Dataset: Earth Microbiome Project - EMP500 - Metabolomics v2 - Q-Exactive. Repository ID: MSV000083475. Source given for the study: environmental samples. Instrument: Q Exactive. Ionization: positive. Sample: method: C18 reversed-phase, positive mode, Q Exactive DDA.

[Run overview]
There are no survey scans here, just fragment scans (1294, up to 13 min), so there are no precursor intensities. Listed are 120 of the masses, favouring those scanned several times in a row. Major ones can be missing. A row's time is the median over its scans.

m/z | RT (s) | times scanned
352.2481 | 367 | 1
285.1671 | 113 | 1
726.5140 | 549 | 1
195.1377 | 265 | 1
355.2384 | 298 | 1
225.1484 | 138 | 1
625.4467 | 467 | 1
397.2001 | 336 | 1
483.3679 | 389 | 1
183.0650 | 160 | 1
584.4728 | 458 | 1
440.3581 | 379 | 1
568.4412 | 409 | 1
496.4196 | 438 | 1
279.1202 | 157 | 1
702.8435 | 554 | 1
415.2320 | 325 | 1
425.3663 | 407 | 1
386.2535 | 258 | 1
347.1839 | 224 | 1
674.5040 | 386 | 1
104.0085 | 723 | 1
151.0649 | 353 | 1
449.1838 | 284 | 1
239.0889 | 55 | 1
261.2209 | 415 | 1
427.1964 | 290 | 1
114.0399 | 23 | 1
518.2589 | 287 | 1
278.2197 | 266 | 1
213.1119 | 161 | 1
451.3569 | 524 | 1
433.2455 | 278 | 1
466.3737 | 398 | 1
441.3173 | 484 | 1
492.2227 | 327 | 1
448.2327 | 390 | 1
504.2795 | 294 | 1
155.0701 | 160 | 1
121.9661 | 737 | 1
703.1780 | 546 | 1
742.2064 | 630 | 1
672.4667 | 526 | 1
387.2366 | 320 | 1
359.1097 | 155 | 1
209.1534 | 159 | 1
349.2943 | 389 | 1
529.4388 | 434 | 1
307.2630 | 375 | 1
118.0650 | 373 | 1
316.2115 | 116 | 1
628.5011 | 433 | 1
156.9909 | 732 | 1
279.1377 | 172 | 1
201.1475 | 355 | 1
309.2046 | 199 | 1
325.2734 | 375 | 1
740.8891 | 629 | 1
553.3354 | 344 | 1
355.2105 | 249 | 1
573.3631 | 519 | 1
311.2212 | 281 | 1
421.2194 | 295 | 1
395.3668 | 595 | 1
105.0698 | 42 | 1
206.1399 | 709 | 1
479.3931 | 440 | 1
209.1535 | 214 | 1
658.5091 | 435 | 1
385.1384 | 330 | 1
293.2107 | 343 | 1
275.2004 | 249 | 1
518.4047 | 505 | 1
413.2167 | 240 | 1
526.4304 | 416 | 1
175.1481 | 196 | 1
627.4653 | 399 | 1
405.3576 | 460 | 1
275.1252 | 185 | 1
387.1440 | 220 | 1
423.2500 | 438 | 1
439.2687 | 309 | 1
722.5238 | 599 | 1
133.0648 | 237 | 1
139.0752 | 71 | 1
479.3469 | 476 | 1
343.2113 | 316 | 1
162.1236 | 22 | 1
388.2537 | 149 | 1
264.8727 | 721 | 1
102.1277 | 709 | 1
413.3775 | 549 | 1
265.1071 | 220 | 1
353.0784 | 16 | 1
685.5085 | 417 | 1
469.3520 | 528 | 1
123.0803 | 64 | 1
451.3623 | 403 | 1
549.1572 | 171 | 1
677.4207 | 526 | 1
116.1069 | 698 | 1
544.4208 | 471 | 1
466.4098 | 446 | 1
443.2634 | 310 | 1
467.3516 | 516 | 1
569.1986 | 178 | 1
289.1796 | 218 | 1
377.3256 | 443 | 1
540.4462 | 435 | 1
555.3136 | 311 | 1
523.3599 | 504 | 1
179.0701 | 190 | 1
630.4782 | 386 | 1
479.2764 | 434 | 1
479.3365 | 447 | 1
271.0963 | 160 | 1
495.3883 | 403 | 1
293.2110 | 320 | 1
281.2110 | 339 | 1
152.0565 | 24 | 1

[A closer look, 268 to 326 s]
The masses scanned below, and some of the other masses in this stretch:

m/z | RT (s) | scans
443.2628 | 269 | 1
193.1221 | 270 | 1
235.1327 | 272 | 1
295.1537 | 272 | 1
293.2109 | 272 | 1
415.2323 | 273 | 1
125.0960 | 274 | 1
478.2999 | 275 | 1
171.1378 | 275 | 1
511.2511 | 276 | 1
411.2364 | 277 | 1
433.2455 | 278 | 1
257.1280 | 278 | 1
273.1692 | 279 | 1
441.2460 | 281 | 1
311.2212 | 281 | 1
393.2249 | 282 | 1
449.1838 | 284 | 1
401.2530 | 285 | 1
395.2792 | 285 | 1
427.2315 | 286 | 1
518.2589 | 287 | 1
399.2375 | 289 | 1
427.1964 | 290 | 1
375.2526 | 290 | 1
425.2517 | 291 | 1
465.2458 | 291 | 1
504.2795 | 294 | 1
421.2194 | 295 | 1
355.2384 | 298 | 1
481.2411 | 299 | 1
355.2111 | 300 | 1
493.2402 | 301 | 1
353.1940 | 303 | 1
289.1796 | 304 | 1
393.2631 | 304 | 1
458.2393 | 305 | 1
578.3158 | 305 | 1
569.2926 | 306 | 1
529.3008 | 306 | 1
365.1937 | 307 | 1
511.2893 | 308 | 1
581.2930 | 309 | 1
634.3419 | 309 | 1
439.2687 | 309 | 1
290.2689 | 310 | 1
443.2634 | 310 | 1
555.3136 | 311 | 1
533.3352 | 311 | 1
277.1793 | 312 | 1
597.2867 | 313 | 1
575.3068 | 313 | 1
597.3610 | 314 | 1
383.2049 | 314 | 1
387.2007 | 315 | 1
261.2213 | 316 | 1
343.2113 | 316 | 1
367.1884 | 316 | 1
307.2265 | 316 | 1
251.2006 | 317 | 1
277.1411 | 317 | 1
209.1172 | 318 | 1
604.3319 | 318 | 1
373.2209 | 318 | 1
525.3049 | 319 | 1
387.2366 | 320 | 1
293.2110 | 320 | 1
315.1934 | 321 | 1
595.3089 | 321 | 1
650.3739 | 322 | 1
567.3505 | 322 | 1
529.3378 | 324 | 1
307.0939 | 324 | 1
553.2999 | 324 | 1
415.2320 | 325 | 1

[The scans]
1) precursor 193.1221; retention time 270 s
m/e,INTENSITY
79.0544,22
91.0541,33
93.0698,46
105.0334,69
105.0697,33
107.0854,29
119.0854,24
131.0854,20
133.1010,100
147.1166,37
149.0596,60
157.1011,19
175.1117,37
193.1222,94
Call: The ion is C12H17O2+.
Annotated peaks:
- m/z 79.0544 C6H7+
- m/z 91.0541 C7H7+
- m/z 93.0698 C7H9+
- m/z 105.0334 C7H5O+ (loss of C5H12O)
- m/z 105.0697 C8H9+ (loss of C4H8O2)
- m/z 107.0854 C8H11+ (loss of C4H6O2)
- m/z 119.0854 C9H11+ (loss of C3H6O2)
- m/z 131.0854 C10H11+ (loss of C2H6O2)
- m/z 133.1010 C10H13+ (loss of C2H4O2)
- m/z 147.1166 C11H15+ (loss of CH2O2)
- m/z 149.0596 C9H9O2+ (loss of C3H8)
- m/z 157.1011 C12H13+ (loss of 2 H2O)
- m/z 175.1117 C12H15O+ (loss of H2O)
- m/z 193.1222 C12H17O2+ precursor

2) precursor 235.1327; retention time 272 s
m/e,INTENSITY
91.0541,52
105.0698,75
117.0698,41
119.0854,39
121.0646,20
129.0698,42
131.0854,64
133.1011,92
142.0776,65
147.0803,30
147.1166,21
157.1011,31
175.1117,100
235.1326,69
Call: The ion is C14H19O3+.
Annotated peaks:
- m/z 91.0541 C7H7+
- m/z 105.0698 C8H9+
- m/z 117.0698 C9H9+
- m/z 119.0854 C9H11+
- m/z 121.0646 C8H9O+
- m/z 129.0698 C10H9+
- m/z 131.0854 C10H11+
- m/z 133.1011 C10H13+
- m/z 142.0776 C11H10+•
- m/z 147.0803 C10H11O+ (loss of C4H8O2)
- m/z 147.1166 C11H15+ (loss of C3H4O3)
- m/z 157.1011 C12H13+ (loss of C2H6O3)
- m/z 175.1117 C12H15O+ (loss of C2H4O2)
- m/z 235.1326 C14H19O3+ precursor

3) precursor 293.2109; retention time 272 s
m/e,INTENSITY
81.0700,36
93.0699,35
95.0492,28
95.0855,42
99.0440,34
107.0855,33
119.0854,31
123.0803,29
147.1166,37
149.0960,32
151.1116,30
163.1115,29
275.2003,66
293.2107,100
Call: The ion is C18H29O3+. Likely class: Fatty Acyls.
Annotated peaks:
- m/z 81.0700 C6H9+
- m/z 93.0699 C7H9+
- m/z 95.0492 C6H7O+
- m/z 95.0855 C7H11+
- m/z 99.0440 C5H7O2+
- m/z 107.0855 C8H11+
- m/z 119.0854 C9H11+
- m/z 123.0803 C8H11O+
- m/z 147.1166 C11H15+
- m/z 149.0960 C10H13O+
- m/z 151.1116 C10H15O+
- m/z 163.1115 C11H15O+
- m/z 275.2003 C18H27O2+ (loss of H2O)
- m/z 293.2107 C18H29O3+ precursor

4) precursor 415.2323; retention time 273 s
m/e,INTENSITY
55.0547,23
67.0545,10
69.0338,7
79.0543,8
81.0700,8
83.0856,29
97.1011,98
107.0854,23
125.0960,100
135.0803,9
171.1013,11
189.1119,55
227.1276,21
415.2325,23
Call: The ion is C21H35O8+.
Annotated peaks:
- m/z 55.0547 C4H7+
- m/z 67.0545 C5H7+
- m/z 69.0338 C4H5O+
- m/z 79.0543 C6H7+
- m/z 81.0700 C6H9+
- m/z 83.0856 C6H11+
- m/z 97.1011 C7H13+
- m/z 107.0854 C8H11+
- m/z 125.0960 C8H13O+
- m/z 135.0803 C9H11O+
- m/z 171.1013 C9H15O3+
- m/z 189.1119 C9H17O4+
- m/z 227.1276 C12H19O4+
- m/z 415.2325 C21H35O8+ precursor

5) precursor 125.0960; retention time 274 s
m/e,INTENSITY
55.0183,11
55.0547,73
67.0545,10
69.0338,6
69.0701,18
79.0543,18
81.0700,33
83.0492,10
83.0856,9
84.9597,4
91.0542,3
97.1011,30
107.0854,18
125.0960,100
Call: The ion is C8H13O+.
Annotated peaks:
- m/z 55.0183 C3H3O+ (loss of C5H10)
- m/z 55.0547 C4H7+ (loss of C4H6O)
- m/z 67.0545 C5H7+ (loss of C3H6O)
- m/z 69.0338 C4H5O+ (loss of C4H8)
- m/z 69.0701 C5H9+ (loss of C3H4O)
- m/z 79.0543 C6H7+ (loss of C2H6O)
- m/z 81.0700 C6H9+ (loss of C2H4O)
- m/z 83.0492 C5H7O+ (loss of C3H6)
- m/z 83.0856 C6H11+ (loss of C2H2O)
- m/z 91.0542 C7H7+
- m/z 97.1011 C7H13+ (loss of CO)
- m/z 107.0854 C8H11+ (loss of H2O)
- m/z 125.0960 C8H13O+ precursor

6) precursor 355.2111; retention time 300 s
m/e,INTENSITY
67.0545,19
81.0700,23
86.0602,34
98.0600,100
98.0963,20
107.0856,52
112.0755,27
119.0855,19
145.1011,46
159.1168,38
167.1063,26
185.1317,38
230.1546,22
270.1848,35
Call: Ion formula probably C19H31O6+.
Annotated peaks:
- m/z 67.0545 C5H7+
- m/z 81.0700 C6H9+
- m/z 107.0856 C8H11+
- m/z 119.0855 C9H11+
- m/z 145.1011 C11H13+
- m/z 159.1168 C12H15+
- m/z 167.1063 C10H15O2+
- m/z 185.1317 C14H17+

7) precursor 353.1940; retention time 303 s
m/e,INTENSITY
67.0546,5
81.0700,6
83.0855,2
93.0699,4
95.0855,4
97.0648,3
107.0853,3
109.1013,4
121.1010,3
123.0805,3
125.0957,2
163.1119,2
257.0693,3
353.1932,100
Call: Ion formula probably C17H30NaO6+. Another ion of the same compound would help confirm this.
Annotated peaks:
- m/z 67.0546 C5H7+
- m/z 81.0700 C6H9+
- m/z 83.0855 C6H11+
- m/z 93.0699 C7H9+
- m/z 95.0855 C7H11+
- m/z 97.0648 C6H9O+
- m/z 107.0853 C8H11+
- m/z 109.1013 C8H13+
- m/z 121.1010 C9H13+
- m/z 123.0805 C8H11O+
- m/z 125.0957 C8H13O+
- m/z 163.1119 C11H15O+
- m/z 353.1932 C17H30NaO6+ precursor

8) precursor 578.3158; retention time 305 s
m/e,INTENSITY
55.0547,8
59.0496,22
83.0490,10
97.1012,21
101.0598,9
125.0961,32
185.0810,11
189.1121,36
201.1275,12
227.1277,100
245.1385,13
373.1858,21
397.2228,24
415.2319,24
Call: Ion formula probably C27H48NO12+.
Annotated peaks:
- m/z 55.0547 C4H7+
- m/z 59.0496 C3H7O+
- m/z 83.0490 C5H7O+
- m/z 97.1012 C7H13+
- m/z 101.0598 C5H9O2+
- m/z 125.0961 C8H13O+
- m/z 185.0810 C9H13O4+
- m/z 189.1121 C9H17O4+
- m/z 201.1275 C14H17O+
- m/z 227.1277 C12H19O4+
- m/z 245.1385 C12H21O5+
- m/z 373.1858 C18H29O8+
- m/z 397.2228 C21H33O7+
- m/z 415.2319 C21H35O8+

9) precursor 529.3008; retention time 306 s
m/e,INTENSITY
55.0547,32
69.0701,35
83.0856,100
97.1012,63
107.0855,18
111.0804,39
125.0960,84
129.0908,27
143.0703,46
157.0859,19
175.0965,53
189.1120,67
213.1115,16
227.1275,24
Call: Ion formula probably C27H45O10+. Another ion of the same compound would help confirm this.
Annotated peaks:
- m/z 55.0547 C4H7+
- m/z 69.0701 C5H9+
- m/z 83.0856 C6H11+
- m/z 97.1012 C7H13+
- m/z 107.0855 C8H11+
- m/z 111.0804 C7H11O+
- m/z 125.0960 C8H13O+
- m/z 129.0908 C7H13O2+
- m/z 143.0703 C7H11O3+
- m/z 157.0859 C8H13O3+
- m/z 175.0965 C8H15O4+
- m/z 189.1120 C9H17O4+
- m/z 213.1115 C11H17O4+
- m/z 227.1275 C12H19O4+

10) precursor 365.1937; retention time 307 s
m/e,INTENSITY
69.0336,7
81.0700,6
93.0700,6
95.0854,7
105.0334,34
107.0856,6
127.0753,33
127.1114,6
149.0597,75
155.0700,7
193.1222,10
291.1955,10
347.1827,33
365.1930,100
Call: Ion formula probably C18H30NaO6+.
Annotated peaks:
- m/z 69.0336 C4H5O+
- m/z 81.0700 C6H9+
- m/z 93.0700 C7H9+
- m/z 95.0854 C7H11+
- m/z 105.0334 C7H5O+
- m/z 107.0856 C8H11+
- m/z 127.0753 C7H11O2+
- m/z 127.1114 C8H15O+
- m/z 149.0597 C9H9O2+
- m/z 155.0700 C8H11O3+
- m/z 193.1222 C12H17O2+
- m/z 291.1955 C18H27O3+
- m/z 347.1827 C18H28NaO5+ (loss of H2O)
- m/z 365.1930 C18H30NaO6+ precursor

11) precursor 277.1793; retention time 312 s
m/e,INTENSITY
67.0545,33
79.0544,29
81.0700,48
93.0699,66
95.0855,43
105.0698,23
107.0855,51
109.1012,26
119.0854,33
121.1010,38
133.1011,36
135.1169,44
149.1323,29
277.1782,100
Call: Ion formula probably C17H25O3+. This scan alone may not settle the call.
Annotated peaks:
- m/z 67.0545 C5H7+
- m/z 79.0544 C6H7+
- m/z 81.0700 C6H9+
- m/z 93.0699 C7H9+
- m/z 95.0855 C7H11+
- m/z 105.0698 C8H9+
- m/z 107.0855 C8H11+
- m/z 109.1012 C8H13+
- m/z 119.0854 C9H11+
- m/z 121.1010 C9H13+
- m/z 133.1011 C10H13+
- m/z 135.1169 C10H15+
- m/z 149.1323 C11H17+
- m/z 277.1782 C17H25O3+ precursor

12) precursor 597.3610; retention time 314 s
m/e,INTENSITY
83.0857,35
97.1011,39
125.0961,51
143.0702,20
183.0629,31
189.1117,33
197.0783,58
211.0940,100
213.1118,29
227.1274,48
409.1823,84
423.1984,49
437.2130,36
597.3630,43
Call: Ion C30H54NaO10+, likely [M+Na]+ of C30H54O10; structure open. This scan alone may not settle the call.
Annotated peaks:
- m/z 83.0857 C6H11+
- m/z 97.1011 C7H13+
- m/z 125.0961 C8H13O+
- m/z 143.0702 C7H11O3+
- m/z 183.0629 C7H12NaO4+
- m/z 189.1117 C9H17O4+
- m/z 197.0783 C8H14NaO4+
- m/z 211.0940 C9H16NaO4+
- m/z 213.1118 C11H17O4+
- m/z 227.1274 C12H19O4+
- m/z 409.1823 C19H30NaO8+
- m/z 423.1984 C20H32NaO8+
- m/z 437.2130 C21H34NaO8+
- m/z 597.3630 C30H54NaO10+ precursor

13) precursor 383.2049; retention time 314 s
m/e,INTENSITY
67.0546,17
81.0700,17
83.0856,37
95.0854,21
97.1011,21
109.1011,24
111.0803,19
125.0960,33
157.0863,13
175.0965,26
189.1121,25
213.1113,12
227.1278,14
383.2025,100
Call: By mass alone: 157.0863 C8H13O3+, 125.0960 C8H13O+, 111.0803 C7H11O+, 109.1011 C8H13+, 97.1011 C7H13+, 95.0854 C7H11+, 83.0856 C6H11+, 81.0700 C6H9+, 67.0546 C5H7+. Ranked ion formulas (unconfirmed): C14H32N4O6P+ 0.08.

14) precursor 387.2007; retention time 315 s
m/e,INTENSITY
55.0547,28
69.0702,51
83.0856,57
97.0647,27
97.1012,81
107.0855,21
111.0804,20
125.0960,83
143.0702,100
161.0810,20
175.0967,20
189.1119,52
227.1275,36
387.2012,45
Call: Ion C19H31O8+, likely [M+H]+ of C19H30O8; structure open.
Annotated peaks:
- m/z 55.0547 C4H7+
- m/z 69.0702 C5H9+
- m/z 83.0856 C6H11+
- m/z 97.0647 C6H9O+
- m/z 97.1012 C7H13+
- m/z 107.0855 C8H11+
- m/z 111.0804 C7H11O+
- m/z 125.0960 C8H13O+
- m/z 143.0702 C7H11O3+
- m/z 161.0810 C7H13O4+
- m/z 175.0967 C8H15O4+
- m/z 189.1119 C9H17O4+
- m/z 227.1275 C12H19O4+
- m/z 387.2012 C19H31O8+ precursor

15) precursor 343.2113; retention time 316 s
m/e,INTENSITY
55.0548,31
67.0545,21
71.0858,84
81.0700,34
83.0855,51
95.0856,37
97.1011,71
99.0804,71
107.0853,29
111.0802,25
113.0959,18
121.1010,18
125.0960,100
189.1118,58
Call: Ion formula probably C18H31O6+. Another ion of the same compound would help confirm this.
Annotated peaks:
- m/z 55.0548 C4H7+
- m/z 67.0545 C5H7+
- m/z 71.0858 C5H11+
- m/z 81.0700 C6H9+
- m/z 83.0855 C6H11+
- m/z 95.0856 C7H11+
- m/z 97.1011 C7H13+
- m/z 99.0804 C6H11O+
- m/z 107.0853 C8H11+
- m/z 111.0802 C7H11O+
- m/z 113.0959 C7H13O+
- m/z 121.1010 C9H13+
- m/z 125.0960 C8H13O+
- m/z 189.1118 C9H17O4+

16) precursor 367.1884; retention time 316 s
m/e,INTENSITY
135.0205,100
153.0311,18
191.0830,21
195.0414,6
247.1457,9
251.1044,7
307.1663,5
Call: Ranked ion formulas (unconfirmed): C16H32O7P+ 0.16.

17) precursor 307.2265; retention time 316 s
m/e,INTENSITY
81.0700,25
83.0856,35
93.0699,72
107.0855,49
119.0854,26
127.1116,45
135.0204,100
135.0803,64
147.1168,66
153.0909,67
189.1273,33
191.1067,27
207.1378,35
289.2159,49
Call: Ion C19H31O3+, likely [M+H]+ of C19H30O3; structure open.
Annotated peaks:
- m/z 81.0700 C6H9+
- m/z 83.0856 C6H11+
- m/z 93.0699 C7H9+
- m/z 107.0855 C8H11+
- m/z 119.0854 C9H11+
- m/z 127.1116 C8H15O+
- m/z 135.0803 C9H11O+
- m/z 147.1168 C11H15+
- m/z 153.0909 C9H13O2+
- m/z 189.1273 C13H17O+
- m/z 191.1067 C12H15O2+
- m/z 207.1378 C13H19O2+
- m/z 289.2159 C19H29O2+ (loss of H2O)

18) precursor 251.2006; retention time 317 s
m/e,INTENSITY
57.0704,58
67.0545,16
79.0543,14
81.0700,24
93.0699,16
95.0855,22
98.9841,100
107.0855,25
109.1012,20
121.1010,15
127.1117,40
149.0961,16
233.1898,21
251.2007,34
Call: The ion is C16H27O2+.
Annotated peaks:
- m/z 57.0704 C4H9+
- m/z 67.0545 C5H7+
- m/z 79.0543 C6H7+
- m/z 81.0700 C6H9+
- m/z 93.0699 C7H9+
- m/z 95.0855 C7H11+
- m/z 107.0855 C8H11+
- m/z 109.1012 C8H13+
- m/z 121.1010 C9H13+
- m/z 127.1117 C8H15O+
- m/z 149.0961 C10H13O+
- m/z 233.1898 C16H25O+ (loss of H2O)
- m/z 251.2007 C16H27O2+ precursor

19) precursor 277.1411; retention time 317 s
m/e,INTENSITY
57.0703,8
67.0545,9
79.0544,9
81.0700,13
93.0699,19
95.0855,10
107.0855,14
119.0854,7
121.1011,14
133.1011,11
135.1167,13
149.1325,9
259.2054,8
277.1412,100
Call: Ion C14H22NaO4+, likely [M+Na]+ of C14H22O4; structure open.
Annotated peaks:
- m/z 57.0703 C4H9+
- m/z 67.0545 C5H7+
- m/z 79.0544 C6H7+
- m/z 81.0700 C6H9+
- m/z 93.0699 C7H9+
- m/z 95.0855 C7H11+
- m/z 107.0855 C8H11+
- m/z 119.0854 C9H11+
- m/z 121.1011 C9H13+
- m/z 133.1011 C10H13+
- m/z 135.1167 C10H15+
- m/z 149.1325 C11H17+
- m/z 277.1412 C14H22NaO4+ precursor

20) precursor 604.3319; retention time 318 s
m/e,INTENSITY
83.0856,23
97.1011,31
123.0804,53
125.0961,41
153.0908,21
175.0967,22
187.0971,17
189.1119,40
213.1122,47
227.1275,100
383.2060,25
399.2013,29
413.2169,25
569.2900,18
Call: Ranked ion formulas (unconfirmed): C29H50NO12+ 0.77. Top candidate: [M+NH4]+ of C29H46O12. Assuming C29H50NO12+: fragments: 413.2169 C21H33O8+, 399.2013 C20H31O8+, 383.2060 C20H31O7+, 227.1275 C12H19O4+, 213.1122 C11H17O4+, 189.1119 C9H17O4+, 187.0971 C9H15O4+, 175.0967 C8H15O4+, 153.0908 C9H13O2+, 125.0961 C8H13O+, 123.0804 C8H11O+, 97.1011 C7H13+, 83.0856 C6H11+.

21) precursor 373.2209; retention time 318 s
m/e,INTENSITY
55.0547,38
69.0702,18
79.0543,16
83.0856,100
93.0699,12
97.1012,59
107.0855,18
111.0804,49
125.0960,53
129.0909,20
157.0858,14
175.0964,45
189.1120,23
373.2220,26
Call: Ion formula probably C19H33O7+.
Annotated peaks:
- m/z 55.0547 C4H7+
- m/z 69.0702 C5H9+
- m/z 79.0543 C6H7+
- m/z 83.0856 C6H11+
- m/z 93.0699 C7H9+
- m/z 97.1012 C7H13+
- m/z 107.0855 C8H11+
- m/z 111.0804 C7H11O+
- m/z 125.0960 C8H13O+
- m/z 129.0909 C7H13O2+
- m/z 157.0858 C8H13O3+
- m/z 175.0964 C8H15O4+
- m/z 189.1120 C9H17O4+
- m/z 373.2220 C19H33O7+ precursor

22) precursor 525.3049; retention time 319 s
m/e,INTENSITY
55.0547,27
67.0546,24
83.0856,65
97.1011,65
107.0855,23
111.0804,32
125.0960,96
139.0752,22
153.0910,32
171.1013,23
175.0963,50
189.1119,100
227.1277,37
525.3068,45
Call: Ion formula probably C28H45O9+. Another ion of the same compound would help confirm this.
Annotated peaks:
- m/z 55.0547 C4H7+
- m/z 67.0546 C5H7+
- m/z 83.0856 C6H11+
- m/z 97.1011 C7H13+
- m/z 107.0855 C8H11+
- m/z 111.0804 C7H11O+
- m/z 125.0960 C8H13O+
- m/z 139.0752 C8H11O2+
- m/z 153.0910 C9H13O2+
- m/z 171.1013 C9H15O3+
- m/z 175.0963 C8H15O4+
- m/z 189.1119 C9H17O4+
- m/z 227.1277 C12H19O4+
- m/z 525.3068 C28H45O9+ precursor

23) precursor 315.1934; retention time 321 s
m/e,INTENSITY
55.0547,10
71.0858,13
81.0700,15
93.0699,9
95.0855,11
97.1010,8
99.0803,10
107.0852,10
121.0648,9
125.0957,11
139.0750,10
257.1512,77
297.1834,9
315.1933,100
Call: Ion formula probably C18H28NaO3+.
Annotated peaks:
- m/z 55.0547 C4H7+
- m/z 71.0858 C5H11+
- m/z 81.0700 C6H9+
- m/z 93.0699 C7H9+
- m/z 95.0855 C7H11+
- m/z 97.1010 C7H13+
- m/z 99.0803 C6H11O+
- m/z 107.0852 C8H11+
- m/z 121.0648 C8H9O+
- m/z 125.0957 C8H13O+
- m/z 139.0750 C8H11O2+
- m/z 257.1512 C15H22NaO2+ (loss of C3H6O)
- m/z 315.1933 C18H28NaO3+ precursor

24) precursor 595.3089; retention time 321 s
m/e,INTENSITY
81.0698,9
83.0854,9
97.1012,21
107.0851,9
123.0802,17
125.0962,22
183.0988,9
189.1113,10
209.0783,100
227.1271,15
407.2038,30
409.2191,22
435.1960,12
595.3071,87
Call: By mass alone: 125.0962 C8H13O+, 123.0802 C8H11O+, 107.0851 C8H11+, 97.1012 C7H13+, 83.0854 C6H11+, 81.0698 C6H9+.

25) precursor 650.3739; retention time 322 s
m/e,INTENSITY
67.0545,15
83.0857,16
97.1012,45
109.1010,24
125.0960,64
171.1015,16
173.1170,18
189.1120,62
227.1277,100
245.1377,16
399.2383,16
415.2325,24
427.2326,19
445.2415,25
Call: Ion formula probably C31H56NO13+.
Annotated peaks:
- m/z 67.0545 C5H7+
- m/z 83.0857 C6H11+
- m/z 97.1012 C7H13+
- m/z 109.1010 C8H13+
- m/z 125.0960 C8H13O+
- m/z 171.1015 C9H15O3+
- m/z 173.1170 C9H17O3+
- m/z 189.1120 C9H17O4+
- m/z 227.1277 C12H19O4+
- m/z 245.1377 C12H21O5+
- m/z 399.2383 C21H35O7+
- m/z 415.2325 C21H35O8+
- m/z 427.2326 C22H35O8+
- m/z 445.2415 C22H37O9+

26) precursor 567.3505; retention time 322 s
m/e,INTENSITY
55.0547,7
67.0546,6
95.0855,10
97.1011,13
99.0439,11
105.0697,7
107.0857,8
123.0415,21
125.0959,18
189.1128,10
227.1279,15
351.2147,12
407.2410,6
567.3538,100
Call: By mass alone: 125.0959 C8H13O+, 107.0857 C8H11+, 105.0697 C8H9+, 99.0439 C5H7O2+, 97.1011 C7H13+, 95.0855 C7H11+, 67.0546 C5H7+, 55.0547 C4H7+.

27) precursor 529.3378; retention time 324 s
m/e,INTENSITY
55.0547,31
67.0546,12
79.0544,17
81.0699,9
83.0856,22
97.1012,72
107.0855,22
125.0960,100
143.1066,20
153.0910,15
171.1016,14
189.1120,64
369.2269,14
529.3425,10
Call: Ranked ion formulas (unconfirmed): C28H49O9+ 0.68; C29H45N4O5+ 0.25. Top candidate: [M+H]+ of C28H48O9. Assuming C28H49O9+: fragments: 369.2269 C20H33O6+, 189.1120 C9H17O4+, 171.1016 C9H15O3+, 153.0910 C9H13O2+, 143.1066 C8H15O2+, 125.0960 C8H13O+, 107.0855 C8H11+, 97.1012 C7H13+, 83.0856 C6H11+, 81.0699 C6H9+, 79.0544 C6H7+, 67.0546 C5H7+, 55.0547 C4H7+.

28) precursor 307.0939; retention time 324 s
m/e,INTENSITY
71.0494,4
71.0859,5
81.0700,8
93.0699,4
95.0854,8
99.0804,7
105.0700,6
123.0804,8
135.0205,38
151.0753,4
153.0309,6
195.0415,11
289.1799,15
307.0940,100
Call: Ion C17H16NaO4+, likely [M+Na]+ of C17H16O4; structure open.
Annotated peaks:
- m/z 71.0494 C4H7O+
- m/z 71.0859 C5H11+
- m/z 81.0700 C6H9+
- m/z 93.0699 C7H9+
- m/z 95.0854 C7H11+
- m/z 99.0804 C6H11O+
- m/z 105.0700 C8H9+
- m/z 123.0804 C8H11O+
- m/z 151.0753 C9H11O2+
- m/z 153.0309 C9H6NaO+
- m/z 195.0415 C11H8NaO2+
- m/z 307.0940 C17H16NaO4+ precursor

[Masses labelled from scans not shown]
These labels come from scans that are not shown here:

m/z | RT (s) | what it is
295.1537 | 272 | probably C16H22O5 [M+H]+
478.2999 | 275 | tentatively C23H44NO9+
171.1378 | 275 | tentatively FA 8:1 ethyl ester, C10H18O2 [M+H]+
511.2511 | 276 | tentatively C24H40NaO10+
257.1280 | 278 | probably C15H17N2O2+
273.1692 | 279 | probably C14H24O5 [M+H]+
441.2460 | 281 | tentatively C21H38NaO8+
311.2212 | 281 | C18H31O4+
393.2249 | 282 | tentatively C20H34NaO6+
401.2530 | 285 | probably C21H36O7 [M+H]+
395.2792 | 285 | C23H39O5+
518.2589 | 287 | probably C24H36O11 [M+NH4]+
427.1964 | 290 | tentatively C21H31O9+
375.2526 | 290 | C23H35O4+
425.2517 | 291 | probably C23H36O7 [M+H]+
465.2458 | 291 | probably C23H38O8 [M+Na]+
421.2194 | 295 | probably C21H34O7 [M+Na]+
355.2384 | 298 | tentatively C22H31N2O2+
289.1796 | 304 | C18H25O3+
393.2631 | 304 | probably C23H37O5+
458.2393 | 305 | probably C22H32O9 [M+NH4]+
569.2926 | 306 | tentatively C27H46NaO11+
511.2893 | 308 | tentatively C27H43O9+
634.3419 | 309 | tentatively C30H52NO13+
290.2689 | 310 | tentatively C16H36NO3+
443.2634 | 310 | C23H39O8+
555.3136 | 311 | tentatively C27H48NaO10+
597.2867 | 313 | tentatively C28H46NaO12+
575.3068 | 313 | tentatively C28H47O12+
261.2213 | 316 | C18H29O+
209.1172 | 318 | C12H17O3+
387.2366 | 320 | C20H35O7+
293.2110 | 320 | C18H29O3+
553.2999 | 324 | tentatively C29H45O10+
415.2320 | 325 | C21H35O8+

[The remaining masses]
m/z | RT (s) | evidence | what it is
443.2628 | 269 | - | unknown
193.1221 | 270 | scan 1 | C12H17O2+
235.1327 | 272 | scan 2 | C14H19O3+
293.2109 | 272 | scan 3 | C18H29O3+
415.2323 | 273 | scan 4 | C21H35O8+
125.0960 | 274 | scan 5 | C8H13O+
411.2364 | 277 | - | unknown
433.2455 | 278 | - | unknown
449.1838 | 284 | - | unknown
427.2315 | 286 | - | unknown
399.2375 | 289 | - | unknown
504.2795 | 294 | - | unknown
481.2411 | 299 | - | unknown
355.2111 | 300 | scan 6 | tentatively C19H31O6+
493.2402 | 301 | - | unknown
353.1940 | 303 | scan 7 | tentatively C17H30NaO6+
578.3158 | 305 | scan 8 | tentatively C27H48NO12+
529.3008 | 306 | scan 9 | tentatively C27H45O10+
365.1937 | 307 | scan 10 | tentatively C18H30NaO6+
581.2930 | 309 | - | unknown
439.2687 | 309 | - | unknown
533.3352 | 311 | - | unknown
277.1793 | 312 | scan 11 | tentatively C17H25O3+
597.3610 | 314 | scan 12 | probably C30H54O10 [M+Na]+
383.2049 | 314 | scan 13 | unknown
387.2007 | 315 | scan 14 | probably C19H30O8 [M+H]+
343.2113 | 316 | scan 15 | tentatively C18H31O6+
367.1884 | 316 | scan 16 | unknown
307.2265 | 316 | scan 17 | probably C19H30O3 [M+H]+
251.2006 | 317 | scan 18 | C16H27O2+
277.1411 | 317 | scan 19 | probably C14H22O4 [M+Na]+
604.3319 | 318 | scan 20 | unknown
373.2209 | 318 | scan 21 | tentatively C19H33O7+
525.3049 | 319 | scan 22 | tentatively C28H45O9+
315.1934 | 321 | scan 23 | tentatively C18H28NaO3+
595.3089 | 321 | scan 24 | unknown
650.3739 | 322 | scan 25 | tentatively C31H56NO13+
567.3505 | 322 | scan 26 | unknown
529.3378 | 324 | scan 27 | unknown
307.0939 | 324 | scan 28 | probably C17H16O4 [M+Na]+